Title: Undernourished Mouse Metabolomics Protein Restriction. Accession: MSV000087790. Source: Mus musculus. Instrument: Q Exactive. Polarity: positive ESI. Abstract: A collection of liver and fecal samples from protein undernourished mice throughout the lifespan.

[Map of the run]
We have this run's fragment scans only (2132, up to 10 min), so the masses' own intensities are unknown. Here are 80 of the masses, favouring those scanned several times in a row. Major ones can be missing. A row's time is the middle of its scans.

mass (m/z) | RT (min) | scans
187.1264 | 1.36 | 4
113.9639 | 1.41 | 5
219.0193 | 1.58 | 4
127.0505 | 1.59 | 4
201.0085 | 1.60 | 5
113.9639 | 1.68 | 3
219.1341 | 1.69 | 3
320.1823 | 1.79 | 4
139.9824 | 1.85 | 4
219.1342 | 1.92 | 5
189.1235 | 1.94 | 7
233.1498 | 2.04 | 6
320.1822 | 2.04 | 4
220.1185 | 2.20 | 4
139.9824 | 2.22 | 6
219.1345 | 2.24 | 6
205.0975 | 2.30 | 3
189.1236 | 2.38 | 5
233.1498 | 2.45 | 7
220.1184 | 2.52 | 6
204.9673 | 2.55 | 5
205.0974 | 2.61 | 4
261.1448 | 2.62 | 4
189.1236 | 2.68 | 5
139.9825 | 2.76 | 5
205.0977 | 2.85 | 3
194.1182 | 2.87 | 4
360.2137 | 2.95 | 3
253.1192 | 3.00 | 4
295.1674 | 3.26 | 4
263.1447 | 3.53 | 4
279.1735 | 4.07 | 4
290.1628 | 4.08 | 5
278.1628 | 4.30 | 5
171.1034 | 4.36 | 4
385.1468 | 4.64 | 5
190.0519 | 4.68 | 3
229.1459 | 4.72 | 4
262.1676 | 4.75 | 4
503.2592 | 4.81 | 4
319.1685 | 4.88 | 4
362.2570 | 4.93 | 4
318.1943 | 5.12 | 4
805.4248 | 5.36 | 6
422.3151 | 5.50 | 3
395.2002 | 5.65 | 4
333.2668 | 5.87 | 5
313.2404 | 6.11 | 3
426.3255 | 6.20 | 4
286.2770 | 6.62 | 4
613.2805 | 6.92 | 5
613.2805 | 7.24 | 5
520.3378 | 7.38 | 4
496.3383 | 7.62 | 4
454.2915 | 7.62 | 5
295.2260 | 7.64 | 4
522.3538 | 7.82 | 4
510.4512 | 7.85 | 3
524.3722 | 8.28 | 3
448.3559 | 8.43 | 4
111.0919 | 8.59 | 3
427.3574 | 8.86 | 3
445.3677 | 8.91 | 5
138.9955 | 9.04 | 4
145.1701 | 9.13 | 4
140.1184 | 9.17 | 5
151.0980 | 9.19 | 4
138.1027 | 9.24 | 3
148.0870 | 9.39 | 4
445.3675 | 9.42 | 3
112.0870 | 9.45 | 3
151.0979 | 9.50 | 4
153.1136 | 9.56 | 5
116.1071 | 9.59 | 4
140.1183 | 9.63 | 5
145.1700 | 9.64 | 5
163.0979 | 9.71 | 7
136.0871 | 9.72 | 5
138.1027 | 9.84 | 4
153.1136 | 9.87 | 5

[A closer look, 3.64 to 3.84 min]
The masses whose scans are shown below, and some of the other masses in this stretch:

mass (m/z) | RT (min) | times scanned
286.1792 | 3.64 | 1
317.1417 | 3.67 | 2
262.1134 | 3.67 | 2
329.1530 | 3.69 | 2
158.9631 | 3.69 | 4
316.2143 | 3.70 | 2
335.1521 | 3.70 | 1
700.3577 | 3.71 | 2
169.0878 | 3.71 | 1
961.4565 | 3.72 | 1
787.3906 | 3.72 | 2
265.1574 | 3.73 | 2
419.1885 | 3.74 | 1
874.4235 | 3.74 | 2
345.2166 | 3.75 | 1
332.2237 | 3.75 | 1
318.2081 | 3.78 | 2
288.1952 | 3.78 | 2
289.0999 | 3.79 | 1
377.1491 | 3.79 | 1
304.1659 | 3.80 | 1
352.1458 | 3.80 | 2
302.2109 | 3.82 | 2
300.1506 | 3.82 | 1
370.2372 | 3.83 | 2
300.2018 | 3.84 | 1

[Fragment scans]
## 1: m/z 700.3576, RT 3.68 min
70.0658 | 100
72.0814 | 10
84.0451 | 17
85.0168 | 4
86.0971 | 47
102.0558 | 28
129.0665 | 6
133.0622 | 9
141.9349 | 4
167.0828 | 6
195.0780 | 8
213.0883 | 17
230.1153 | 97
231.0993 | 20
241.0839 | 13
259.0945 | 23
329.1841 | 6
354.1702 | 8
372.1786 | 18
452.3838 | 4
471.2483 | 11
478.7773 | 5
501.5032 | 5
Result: Ion C30H50N7O12+, likely [M+H]+ of C30H49N7O12; structure open. This scan alone may not settle the call.
Ranked candidates for C30H49N7O12 [M+H]+:
CCC(C)C(NC(=O)C(CCC(=O)O)NC(=O)C(N)CCC(=O)O)C(=O)NC(C(=O)N1CCCC1C(=O)NC(CC(N)=O)C(=O)O)C(C)C, p=0.43
not listed, p=0.57

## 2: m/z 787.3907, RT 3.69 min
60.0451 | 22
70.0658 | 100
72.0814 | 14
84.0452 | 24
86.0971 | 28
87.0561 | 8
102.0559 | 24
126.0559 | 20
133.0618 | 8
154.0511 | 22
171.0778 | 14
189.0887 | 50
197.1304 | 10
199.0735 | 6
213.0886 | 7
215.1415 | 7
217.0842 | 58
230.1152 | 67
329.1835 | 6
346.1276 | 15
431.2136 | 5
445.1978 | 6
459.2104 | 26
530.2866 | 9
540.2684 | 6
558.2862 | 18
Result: Ion C33H55N8O14+, likely [M+H]+ of C33H54N8O14; structure open. This scan alone may not settle the call.

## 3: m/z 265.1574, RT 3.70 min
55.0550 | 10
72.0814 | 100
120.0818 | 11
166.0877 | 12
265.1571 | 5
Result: Tentative composition C11H25N2O3S+.

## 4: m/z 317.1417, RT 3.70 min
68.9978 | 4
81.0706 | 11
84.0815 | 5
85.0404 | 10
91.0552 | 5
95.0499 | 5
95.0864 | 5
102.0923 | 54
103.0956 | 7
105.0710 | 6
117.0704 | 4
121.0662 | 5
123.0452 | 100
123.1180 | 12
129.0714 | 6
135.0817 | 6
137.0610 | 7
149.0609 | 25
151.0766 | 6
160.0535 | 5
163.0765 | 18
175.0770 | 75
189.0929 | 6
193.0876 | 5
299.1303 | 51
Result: Losses from the precursor: H2O to 299.1303. Tentative composition C18H21O5+. This scan alone may not settle the call.

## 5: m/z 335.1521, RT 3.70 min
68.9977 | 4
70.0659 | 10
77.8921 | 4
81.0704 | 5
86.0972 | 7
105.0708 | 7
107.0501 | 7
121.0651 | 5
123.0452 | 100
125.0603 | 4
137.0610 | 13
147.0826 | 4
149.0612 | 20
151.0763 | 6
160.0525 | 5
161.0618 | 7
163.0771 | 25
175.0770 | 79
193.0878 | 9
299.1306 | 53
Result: Losses from the precursor: 2 H2O to 299.1306. Ion C18H23O6+, likely [M+H]+ of C18H22O6; structure open. This scan alone may not settle the call.

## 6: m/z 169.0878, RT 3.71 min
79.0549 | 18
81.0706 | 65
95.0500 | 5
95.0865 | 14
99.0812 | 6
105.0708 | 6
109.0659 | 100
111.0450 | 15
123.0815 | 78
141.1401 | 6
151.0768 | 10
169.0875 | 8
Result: Losses from the precursor: CH2O2 to 123.0815, C2H4O2 to 109.0659, C2H2O3 to 95.0865. Ion C9H13O3+, likely [M+H]+ of C9H12O3; structure open.

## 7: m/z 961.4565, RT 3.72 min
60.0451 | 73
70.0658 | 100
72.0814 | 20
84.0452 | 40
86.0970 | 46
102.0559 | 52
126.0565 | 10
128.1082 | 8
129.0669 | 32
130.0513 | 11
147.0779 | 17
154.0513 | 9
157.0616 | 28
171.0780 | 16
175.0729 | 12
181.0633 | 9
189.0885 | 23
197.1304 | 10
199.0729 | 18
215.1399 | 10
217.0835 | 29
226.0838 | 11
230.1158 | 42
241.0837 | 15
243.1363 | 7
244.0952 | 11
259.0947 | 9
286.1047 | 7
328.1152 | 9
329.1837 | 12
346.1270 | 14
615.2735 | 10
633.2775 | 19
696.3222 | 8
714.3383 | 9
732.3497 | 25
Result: Tentatively CCC(C)C(NC(=O)C(CCC(=O)O)NC(=O)C(CCC(=O)O)NC(=O)C(CO)NC(=O)C(CO)NC(=O)C(N)CO)C(=O)NC(C(=O)N1CCCC1C(=O)NC(CC(N)=O)C(=O)O)C(C)C or a related isomer (C39H64N10O18, [M+H]+). Likely class: Carboxylic acids and derivatives. This scan alone may not settle the call.
Ranked candidates for C39H64N10O18 [M+H]+:
CCC(C)C(NC(=O)C(CCC(=O)O)NC(=O)C(CCC(=O)O)NC(=O)C(CO)NC(=O)C(CO)NC(=O)C(N)CO)C(=O)NC(C(=O)N1CCCC1C(=O)NC(CC(N)=O)C(=O)O)C(C)C, p=0.10
CC(C)CC(NC(=O)C(CCC(=O)O)NC(=O)C(CCC(=O)O)NC(=O)C(CO)NC(=O)C(CO)NC(=O)C(N)CO)C(=O)NC(C(=O)N1CCCC1C(=O)NC(CC(N)=O)C(=O)O)C(C)C (in silico), p=0.03
not listed, p=0.87

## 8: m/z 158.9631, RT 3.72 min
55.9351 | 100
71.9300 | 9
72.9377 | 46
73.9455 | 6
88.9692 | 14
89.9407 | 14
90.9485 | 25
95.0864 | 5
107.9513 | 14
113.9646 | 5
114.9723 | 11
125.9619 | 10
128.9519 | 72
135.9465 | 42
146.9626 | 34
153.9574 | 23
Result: Reads as salt cluster ion.

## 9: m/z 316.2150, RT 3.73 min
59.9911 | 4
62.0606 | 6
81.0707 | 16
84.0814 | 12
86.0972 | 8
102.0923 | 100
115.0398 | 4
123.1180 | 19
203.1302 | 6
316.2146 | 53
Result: Tentative composition C16H30NO5+. This scan alone may not settle the call.

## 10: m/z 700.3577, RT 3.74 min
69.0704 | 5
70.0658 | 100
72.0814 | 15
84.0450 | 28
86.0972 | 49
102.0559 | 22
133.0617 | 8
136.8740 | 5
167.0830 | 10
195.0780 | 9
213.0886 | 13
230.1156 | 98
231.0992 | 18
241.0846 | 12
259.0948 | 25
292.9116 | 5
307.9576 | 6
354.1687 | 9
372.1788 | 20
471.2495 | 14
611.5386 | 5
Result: Ion C30H50N7O12+, likely [M+H]+ of C30H49N7O12; structure open. This scan alone may not settle the call.
Ranked candidates for C30H49N7O12 [M+H]+:
CCC(C)C(NC(=O)C(CCC(=O)O)NC(=O)C(N)CCC(=O)O)C(=O)NC(C(=O)N1CCCC1C(=O)NC(CC(N)=O)C(=O)O)C(C)C, p=0.43
not listed, p=0.57

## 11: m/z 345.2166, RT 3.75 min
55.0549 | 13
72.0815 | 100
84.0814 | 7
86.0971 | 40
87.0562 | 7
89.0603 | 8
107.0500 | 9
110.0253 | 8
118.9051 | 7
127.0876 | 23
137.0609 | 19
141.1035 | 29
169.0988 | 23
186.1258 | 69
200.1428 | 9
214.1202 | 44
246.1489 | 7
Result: Ion C15H29N4O5+, likely [M+H]+ of C15H28N4O5; structure open. This scan alone may not settle the call.
Ranked candidates for C15H28N4O5 [M+H]+:
Val-Asn-Ile, CCC(C)C(NC(=O)C(CC(N)=O)NC(=O)C(N)C(C)C)C(=O)O, p=0.14
Val-Asn-Leu, CC(C)CC(NC(=O)C(CC(N)=O)NC(=O)C(N)C(C)C)C(=O)O, p=0.12
not listed, p=0.74

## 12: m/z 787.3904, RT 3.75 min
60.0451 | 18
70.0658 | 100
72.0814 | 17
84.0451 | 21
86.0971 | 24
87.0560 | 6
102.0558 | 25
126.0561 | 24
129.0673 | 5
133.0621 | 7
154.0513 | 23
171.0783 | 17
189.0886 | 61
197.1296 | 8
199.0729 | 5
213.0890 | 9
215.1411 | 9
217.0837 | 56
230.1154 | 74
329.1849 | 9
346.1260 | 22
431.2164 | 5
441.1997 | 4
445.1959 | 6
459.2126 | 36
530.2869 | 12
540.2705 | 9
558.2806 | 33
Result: Ion C33H55N8O14+, likely [M+H]+ of C33H54N8O14; structure open. This scan alone may not settle the call.

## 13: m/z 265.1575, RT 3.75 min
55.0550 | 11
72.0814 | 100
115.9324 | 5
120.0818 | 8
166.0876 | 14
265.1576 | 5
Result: Tentative composition C11H25N2O3S+.

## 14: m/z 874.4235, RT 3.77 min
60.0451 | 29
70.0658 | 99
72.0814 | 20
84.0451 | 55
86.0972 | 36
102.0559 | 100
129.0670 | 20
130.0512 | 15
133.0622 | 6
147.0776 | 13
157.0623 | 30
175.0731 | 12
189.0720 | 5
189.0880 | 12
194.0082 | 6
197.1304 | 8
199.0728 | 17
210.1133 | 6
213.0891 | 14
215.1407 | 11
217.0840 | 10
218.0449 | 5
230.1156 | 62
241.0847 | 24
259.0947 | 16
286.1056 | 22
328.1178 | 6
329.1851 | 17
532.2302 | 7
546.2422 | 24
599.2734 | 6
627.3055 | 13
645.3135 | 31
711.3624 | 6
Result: Ion C36H60N9O16+, likely [M+H]+ of C36H59N9O16; structure open. This scan alone may not settle the call.

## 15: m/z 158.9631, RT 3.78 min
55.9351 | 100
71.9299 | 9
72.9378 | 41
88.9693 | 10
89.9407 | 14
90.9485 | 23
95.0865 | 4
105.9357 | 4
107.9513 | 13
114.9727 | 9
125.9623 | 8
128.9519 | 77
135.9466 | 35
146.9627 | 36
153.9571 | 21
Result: Reads as salt cluster ion.

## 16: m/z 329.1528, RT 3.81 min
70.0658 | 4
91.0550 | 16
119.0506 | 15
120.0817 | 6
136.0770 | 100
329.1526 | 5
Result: Tentative composition C15H25N2O4S+.

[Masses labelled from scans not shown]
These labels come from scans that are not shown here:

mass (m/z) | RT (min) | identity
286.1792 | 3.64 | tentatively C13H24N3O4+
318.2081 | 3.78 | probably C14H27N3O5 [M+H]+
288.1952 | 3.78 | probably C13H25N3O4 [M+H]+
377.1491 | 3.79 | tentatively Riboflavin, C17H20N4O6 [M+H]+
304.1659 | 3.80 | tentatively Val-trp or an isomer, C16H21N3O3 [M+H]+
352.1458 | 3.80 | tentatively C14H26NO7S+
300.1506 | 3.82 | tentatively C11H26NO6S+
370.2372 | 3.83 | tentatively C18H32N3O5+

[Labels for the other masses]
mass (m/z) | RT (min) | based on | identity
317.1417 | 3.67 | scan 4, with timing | probably [M+H-H2O]+ of the molecule that gives 335.1521 (C18H22O6)
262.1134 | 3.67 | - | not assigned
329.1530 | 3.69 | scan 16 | tentatively C15H25N2O4S+
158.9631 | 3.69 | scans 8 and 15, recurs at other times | probably a salt cluster ion (perhaps background, or a peak's tail)
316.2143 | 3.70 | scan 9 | tentatively C16H30NO5+
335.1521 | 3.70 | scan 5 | probably C18H22O6 [M+H]+
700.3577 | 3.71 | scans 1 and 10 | probably C30H49N7O12 [M+H]+
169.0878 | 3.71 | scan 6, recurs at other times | probably C9H12O3 [M+H]+ (perhaps background, or a peak's tail)
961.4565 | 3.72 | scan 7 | tentatively CCC(C)C(NC(=O)C(CCC(=O)O)NC(=O)C(CCC(=O)O)NC(=O)C(CO)NC(=O)C(CO)NC(=O)C(N)CO)C(=O)NC(C(=O)N1CCCC1C(=O)NC(CC(N)=O)C(=O)O)C(C)C or an isomer, C39H64N10O18 [M+H]+
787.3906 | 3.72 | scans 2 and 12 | probably C33H54N8O14 [M+H]+
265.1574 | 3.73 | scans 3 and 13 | tentatively C11H25N2O3S+
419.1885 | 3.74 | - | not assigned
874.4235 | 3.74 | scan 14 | probably C36H59N9O16 [M+H]+
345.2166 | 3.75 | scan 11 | probably C15H28N4O5 [M+H]+
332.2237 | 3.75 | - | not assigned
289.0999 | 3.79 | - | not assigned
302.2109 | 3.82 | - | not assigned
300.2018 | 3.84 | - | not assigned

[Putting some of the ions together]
- At 3.70 min, 2 masses probably come from one molecule, C18H22O6: 335.1521 [M+H]+ and 317.1417 [M+H-H2O]+.